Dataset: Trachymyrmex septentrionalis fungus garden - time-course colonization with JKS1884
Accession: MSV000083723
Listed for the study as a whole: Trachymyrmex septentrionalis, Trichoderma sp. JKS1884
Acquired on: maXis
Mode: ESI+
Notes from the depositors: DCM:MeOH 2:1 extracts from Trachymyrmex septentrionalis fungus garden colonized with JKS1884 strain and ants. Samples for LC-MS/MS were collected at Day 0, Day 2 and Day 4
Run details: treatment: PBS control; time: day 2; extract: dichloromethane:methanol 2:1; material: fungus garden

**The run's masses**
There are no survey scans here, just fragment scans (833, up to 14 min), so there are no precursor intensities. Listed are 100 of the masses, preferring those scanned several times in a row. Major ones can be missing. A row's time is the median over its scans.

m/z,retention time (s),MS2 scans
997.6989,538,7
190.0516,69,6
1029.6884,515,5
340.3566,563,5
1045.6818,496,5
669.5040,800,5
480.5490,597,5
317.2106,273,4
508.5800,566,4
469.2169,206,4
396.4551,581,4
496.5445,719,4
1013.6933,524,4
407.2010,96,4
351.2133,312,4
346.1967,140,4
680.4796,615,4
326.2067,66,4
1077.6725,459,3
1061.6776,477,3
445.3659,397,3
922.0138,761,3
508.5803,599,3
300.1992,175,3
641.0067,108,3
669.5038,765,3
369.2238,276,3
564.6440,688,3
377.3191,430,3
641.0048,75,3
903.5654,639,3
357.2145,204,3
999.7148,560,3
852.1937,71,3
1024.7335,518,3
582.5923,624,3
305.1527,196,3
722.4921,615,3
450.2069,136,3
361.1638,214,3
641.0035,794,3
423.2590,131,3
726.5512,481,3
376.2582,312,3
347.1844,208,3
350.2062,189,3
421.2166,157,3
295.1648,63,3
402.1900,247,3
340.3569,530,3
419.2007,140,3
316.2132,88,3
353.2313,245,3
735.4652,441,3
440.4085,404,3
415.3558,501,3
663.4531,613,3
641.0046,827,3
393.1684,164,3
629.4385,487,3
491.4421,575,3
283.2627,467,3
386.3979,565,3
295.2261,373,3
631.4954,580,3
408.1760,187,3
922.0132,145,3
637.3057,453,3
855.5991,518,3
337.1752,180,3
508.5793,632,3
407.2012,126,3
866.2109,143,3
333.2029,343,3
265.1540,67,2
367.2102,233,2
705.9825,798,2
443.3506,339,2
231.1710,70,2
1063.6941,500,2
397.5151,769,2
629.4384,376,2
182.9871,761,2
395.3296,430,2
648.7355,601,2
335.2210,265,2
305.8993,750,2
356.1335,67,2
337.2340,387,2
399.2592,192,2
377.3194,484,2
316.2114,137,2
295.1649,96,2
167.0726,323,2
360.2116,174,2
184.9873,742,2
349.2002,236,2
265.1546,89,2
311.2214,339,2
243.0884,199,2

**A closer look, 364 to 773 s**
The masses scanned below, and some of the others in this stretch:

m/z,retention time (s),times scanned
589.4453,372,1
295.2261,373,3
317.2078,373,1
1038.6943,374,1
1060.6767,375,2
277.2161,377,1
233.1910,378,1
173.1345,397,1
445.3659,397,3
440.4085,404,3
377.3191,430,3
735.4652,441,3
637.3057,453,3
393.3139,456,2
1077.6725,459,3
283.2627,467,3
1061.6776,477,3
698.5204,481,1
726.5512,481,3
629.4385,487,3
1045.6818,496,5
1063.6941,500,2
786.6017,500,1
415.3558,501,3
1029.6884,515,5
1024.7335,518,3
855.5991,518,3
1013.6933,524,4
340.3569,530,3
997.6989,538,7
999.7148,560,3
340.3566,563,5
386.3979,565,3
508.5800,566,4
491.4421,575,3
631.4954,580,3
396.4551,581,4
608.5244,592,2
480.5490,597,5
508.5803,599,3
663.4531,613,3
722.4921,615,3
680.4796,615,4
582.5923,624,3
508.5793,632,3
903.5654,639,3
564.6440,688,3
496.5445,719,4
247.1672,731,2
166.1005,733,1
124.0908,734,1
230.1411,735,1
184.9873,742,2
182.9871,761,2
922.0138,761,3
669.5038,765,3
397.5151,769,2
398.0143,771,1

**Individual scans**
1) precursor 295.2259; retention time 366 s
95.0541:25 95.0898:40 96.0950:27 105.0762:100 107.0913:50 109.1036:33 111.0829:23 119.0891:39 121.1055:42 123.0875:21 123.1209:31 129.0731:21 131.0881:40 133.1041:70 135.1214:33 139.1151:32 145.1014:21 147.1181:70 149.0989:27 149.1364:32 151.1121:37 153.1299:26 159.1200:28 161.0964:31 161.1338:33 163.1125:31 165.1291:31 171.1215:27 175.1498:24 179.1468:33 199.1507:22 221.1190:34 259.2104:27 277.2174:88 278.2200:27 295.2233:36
Composition C18H31O3+; not identified further. A better scan would help confirm this. Some main peaks are unassigned, so the spectrum may be mixed.

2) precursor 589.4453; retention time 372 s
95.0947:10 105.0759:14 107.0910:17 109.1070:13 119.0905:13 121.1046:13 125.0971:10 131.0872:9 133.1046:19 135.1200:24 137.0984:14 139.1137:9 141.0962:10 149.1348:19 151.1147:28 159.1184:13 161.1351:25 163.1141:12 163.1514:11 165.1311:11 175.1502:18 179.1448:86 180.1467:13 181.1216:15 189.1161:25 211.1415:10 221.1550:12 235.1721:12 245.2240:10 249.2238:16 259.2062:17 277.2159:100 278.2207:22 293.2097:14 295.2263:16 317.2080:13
Fragments with one fitting formula: 159.1184 C12H15+, 131.0872 C10H11+, 125.0971 C8H13O+.

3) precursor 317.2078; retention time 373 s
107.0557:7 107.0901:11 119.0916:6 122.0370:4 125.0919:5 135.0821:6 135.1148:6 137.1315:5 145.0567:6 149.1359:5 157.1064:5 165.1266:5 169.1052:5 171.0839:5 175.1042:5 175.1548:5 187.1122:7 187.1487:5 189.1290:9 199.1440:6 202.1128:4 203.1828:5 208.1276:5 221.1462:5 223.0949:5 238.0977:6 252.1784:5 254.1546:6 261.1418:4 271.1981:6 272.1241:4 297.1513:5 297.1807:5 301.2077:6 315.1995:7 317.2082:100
Ion formula probably C18H30NaO3+. A better scan would help confirm this.

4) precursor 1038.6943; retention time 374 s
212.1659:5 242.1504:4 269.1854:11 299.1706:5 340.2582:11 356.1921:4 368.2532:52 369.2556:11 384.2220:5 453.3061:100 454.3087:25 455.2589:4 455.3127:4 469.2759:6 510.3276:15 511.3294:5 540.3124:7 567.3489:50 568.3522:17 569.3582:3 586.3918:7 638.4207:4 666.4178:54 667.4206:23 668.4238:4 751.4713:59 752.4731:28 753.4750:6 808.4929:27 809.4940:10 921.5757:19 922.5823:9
C50H92N11O12+; most likely C50H91N11O12 as [M+H]+. No structure assigned. Class: Polypeptides.
Candidates for C50H91N11O12 [M+H]+, with the chance of each:
CCCCCCCC(=O)NC(C)(C)C(=O)NCC(=O)NC(C(=O)NC(C)(C)C(=O)NCC(=O)NCC(=O)NC(C(=O)NC(C)(C)C(=O)NCC(=O)NC(C(=O)NC(CO)CC(C)C)C(C)CC)C(C)C)C(C)C, p=0.48
not listed, p=0.52
Peaks:
212.1659: C12H22NO2+
269.1854: C10H21N8O+
922.5823: C43H76N11O11+

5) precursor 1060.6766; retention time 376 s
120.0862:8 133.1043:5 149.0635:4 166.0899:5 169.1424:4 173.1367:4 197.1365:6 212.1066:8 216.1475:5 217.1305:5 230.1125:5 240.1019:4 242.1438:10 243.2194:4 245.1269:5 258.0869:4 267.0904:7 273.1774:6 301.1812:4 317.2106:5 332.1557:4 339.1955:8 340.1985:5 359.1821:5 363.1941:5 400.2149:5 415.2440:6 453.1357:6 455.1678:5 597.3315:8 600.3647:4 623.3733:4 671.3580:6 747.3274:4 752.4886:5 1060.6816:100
Elutes with scan 4, and the two masses fit one molecule, C50H91N11O12, as [M+H]+ there and [M+Na]+ here. So this ion is probably C50H91N11NaO12+.
Peaks:
169.1424: C6H18N4Na+
217.1305: C8H17N4O3+
242.1438: C15H18N2O+•
243.2194: C12H27N4O+
301.1812: C19H25O3+
747.3274: C31H48N8NaO12+
1060.6816: C50H91N11NaO12+ precursor

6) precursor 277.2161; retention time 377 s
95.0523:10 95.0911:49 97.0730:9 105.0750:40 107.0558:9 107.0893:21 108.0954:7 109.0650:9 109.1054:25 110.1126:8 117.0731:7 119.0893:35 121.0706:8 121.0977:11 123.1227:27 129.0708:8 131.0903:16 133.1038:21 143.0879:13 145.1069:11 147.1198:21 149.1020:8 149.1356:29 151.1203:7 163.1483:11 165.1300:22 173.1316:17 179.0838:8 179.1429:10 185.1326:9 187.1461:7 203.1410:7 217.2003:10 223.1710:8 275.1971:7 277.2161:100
Ion formula probably C18H29O2+. Some main peaks are unassigned, so the spectrum may be mixed.

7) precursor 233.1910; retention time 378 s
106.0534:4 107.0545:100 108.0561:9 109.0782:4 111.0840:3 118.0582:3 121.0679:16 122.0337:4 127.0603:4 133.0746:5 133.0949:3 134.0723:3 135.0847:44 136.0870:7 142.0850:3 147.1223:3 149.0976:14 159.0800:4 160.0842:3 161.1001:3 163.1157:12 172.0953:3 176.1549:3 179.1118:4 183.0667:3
Ion formula probably C16H25O+. The call may need more than this one scan. Some main peaks are unassigned, so the spectrum may be mixed.

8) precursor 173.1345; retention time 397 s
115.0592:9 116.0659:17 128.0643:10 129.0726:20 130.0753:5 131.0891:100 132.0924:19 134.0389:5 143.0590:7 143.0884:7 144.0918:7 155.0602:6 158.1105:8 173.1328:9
Precursor loses C3H6 to 131.0891. Formula candidates: C10H21S+, score 0.33.

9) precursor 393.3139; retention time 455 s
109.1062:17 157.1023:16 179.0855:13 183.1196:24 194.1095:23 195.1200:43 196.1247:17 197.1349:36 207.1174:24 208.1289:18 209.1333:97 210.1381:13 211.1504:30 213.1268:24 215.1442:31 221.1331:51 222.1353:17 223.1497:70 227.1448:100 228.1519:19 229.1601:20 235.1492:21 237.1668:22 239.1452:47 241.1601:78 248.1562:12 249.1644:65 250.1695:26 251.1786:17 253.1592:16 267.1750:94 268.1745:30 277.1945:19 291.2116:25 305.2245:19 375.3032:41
Ion formula probably C28H41O+.
Peaks:
157.1023: C12H13+
179.0855: C14H11+
194.1095: C15H14+•
207.1174: C16H15+
209.1333: C16H17+
211.1504: C16H19+
215.1442: C15H19O+
221.1331: C17H17+
223.1497: C17H19+
227.1448: C16H19O+
228.1519: C16H20O+•
229.1601: C16H21O+
235.1492: C18H19+
239.1452: C17H19O+
241.1601: C17H21O+
248.1562: C19H20+•
249.1644: C19H21+
253.1592: C18H21O+
267.1750: C19H23O+
291.2116: C22H27+

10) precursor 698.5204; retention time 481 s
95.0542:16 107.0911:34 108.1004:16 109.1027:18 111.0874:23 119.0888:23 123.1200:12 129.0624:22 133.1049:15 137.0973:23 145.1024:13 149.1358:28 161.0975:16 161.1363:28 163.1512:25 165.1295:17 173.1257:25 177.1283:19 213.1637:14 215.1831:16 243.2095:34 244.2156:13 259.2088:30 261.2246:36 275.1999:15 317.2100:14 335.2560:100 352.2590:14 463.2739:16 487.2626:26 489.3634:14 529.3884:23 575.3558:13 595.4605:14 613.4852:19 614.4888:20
Fragments with one fitting formula: 145.1024 C11H13+, 137.0973 C9H13O+, 109.1027 C8H13+.

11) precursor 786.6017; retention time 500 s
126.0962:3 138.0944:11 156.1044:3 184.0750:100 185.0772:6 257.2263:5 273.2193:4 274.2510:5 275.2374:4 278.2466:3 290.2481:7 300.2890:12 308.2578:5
Lipid: PC 36:2 (C44H84NO8P, [M+H]+). Only the total of carbons and double bonds is known.
Peaks:
184.0750: C5H15NO4P+
257.2263: C19H29+
275.2374: C19H31O+
290.2481: C19H32NO+

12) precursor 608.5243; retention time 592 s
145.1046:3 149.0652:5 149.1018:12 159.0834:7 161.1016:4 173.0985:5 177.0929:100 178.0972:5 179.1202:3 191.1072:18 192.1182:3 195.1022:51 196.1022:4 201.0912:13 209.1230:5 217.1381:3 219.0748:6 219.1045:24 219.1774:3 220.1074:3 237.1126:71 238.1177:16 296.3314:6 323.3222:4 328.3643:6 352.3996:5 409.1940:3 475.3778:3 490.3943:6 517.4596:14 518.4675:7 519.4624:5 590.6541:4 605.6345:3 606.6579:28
C37H70NO5+; most likely C37H66O5 as [M+NH4]+. No structure assigned.
Peaks:
177.0929: C11H13O2+
191.1072: C12H15O2+
195.1022: C11H15O3+
201.0912: C13H13O2+
237.1126: C13H17O4+
296.3314: C20H42N+

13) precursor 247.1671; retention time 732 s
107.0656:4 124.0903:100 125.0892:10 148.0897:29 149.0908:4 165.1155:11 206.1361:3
Ion formula probably C12H19N6+. The call may need more than this one scan. Some main peaks are unassigned, so the spectrum may be mixed.

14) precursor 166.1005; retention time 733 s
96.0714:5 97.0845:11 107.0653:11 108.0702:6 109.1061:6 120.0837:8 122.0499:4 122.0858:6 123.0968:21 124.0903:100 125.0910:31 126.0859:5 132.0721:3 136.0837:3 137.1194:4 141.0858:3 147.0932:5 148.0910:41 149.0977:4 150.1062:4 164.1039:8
Precursor loses H2O to 148.0910, C2H2O to 124.0903, HNCO to 123.0968.

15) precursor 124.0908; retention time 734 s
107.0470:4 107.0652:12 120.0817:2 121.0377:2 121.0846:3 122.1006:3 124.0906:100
Precursor loses NH3 to 107.0652.

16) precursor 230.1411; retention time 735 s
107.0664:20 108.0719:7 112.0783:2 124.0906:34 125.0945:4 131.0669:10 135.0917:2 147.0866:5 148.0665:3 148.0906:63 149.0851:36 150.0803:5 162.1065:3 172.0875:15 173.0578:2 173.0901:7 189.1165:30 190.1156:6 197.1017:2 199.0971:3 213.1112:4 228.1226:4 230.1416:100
Ion formula probably C12H16N5+. The call may need more than this one scan. Some main peaks are unassigned, so the spectrum may be mixed.

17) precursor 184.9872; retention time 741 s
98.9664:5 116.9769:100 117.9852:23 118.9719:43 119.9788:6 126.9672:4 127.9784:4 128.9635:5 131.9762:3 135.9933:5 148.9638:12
Reads as inorganic or metal-containing ion.

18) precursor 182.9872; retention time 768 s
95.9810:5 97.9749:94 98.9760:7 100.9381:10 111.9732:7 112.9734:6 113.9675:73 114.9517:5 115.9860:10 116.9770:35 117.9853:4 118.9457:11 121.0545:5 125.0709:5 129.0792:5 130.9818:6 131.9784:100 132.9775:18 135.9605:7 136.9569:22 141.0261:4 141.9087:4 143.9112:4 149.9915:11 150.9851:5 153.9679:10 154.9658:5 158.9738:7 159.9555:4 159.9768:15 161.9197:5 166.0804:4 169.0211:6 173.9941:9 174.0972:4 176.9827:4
Reads as inorganic or metal-containing ion.

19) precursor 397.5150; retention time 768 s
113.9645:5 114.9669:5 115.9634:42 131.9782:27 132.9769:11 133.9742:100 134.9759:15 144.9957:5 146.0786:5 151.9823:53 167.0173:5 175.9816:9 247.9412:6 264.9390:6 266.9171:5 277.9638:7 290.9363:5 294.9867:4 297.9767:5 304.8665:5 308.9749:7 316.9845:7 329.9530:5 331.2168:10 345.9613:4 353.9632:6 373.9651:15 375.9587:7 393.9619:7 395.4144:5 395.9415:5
Reads as inorganic or metal-containing ion.

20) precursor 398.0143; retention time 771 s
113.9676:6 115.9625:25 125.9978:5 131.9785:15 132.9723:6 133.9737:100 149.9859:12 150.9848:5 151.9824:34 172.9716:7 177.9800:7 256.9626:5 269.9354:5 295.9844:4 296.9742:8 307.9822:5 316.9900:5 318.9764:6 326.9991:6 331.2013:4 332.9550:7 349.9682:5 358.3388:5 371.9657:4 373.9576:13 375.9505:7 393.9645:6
Reads as inorganic or metal-containing ion.

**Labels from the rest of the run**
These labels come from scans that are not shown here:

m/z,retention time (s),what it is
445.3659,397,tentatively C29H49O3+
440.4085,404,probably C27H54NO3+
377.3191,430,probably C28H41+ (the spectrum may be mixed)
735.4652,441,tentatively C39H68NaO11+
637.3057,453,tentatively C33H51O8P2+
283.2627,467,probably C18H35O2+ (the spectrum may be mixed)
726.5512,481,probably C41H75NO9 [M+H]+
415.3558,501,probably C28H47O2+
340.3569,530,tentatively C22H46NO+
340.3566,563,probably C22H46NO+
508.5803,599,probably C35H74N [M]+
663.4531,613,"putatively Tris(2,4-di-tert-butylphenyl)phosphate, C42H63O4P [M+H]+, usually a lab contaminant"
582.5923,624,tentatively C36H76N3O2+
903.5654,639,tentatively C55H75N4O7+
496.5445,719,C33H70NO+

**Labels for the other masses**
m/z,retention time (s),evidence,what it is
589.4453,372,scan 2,unassigned
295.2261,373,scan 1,probably C18H31O3+ (the spectrum may be mixed)
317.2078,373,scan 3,tentatively C18H30NaO3+
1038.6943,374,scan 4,probably C50H91N11O12 [M+H]+
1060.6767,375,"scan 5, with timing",probably [M+Na]+ of the molecule that gives 1038.6943 (C50H91N11O12)
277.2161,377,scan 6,tentatively C18H29O2+ (the spectrum may be mixed)
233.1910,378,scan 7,tentatively C16H25O+ (the spectrum may be mixed)
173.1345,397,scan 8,unassigned
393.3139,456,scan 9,tentatively C28H41O+
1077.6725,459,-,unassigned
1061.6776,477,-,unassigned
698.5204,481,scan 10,unassigned
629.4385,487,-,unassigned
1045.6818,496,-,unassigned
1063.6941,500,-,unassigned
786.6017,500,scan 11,"PC 36:2, C44H84NO8P [M+H]+"
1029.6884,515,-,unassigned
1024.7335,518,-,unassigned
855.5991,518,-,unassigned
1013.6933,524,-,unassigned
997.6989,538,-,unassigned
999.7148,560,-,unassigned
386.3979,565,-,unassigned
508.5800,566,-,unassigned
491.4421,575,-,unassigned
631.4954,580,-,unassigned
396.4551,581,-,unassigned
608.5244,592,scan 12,probably C37H66O5 [M+NH4]+
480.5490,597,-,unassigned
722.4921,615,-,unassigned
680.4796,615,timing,"probably [M+NH4]+ of the molecule that gives 663.4531 (putatively Tris(2,4-di-tert-butylphenyl)phosphate), usually a lab contaminant"
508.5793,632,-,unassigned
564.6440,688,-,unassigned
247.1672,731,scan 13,tentatively C12H19N6+ (the spectrum may be mixed)
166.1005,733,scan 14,unassigned
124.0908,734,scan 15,unassigned
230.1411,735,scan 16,tentatively C12H16N5+ (the spectrum may be mixed)
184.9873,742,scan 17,probably an inorganic or metal-containing ion
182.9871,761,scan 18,probably an inorganic or metal-containing ion
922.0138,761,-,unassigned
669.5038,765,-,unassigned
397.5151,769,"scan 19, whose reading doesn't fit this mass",unassigned
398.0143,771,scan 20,probably an inorganic or metal-containing ion

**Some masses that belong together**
- At 374 s, 2 masses probably come from one molecule, C50H91N11O12: 1038.6943 [M+H]+ and 1060.6767 [M+Na]+.
- At 613 s, 2 masses probably come from one molecule, putatively Tris(2,4-di-tert-butylphenyl)phosphate (C42H63O4P), usually a lab contaminant: 663.4531 [M+H]+ and 680.4796 [M+NH4]+.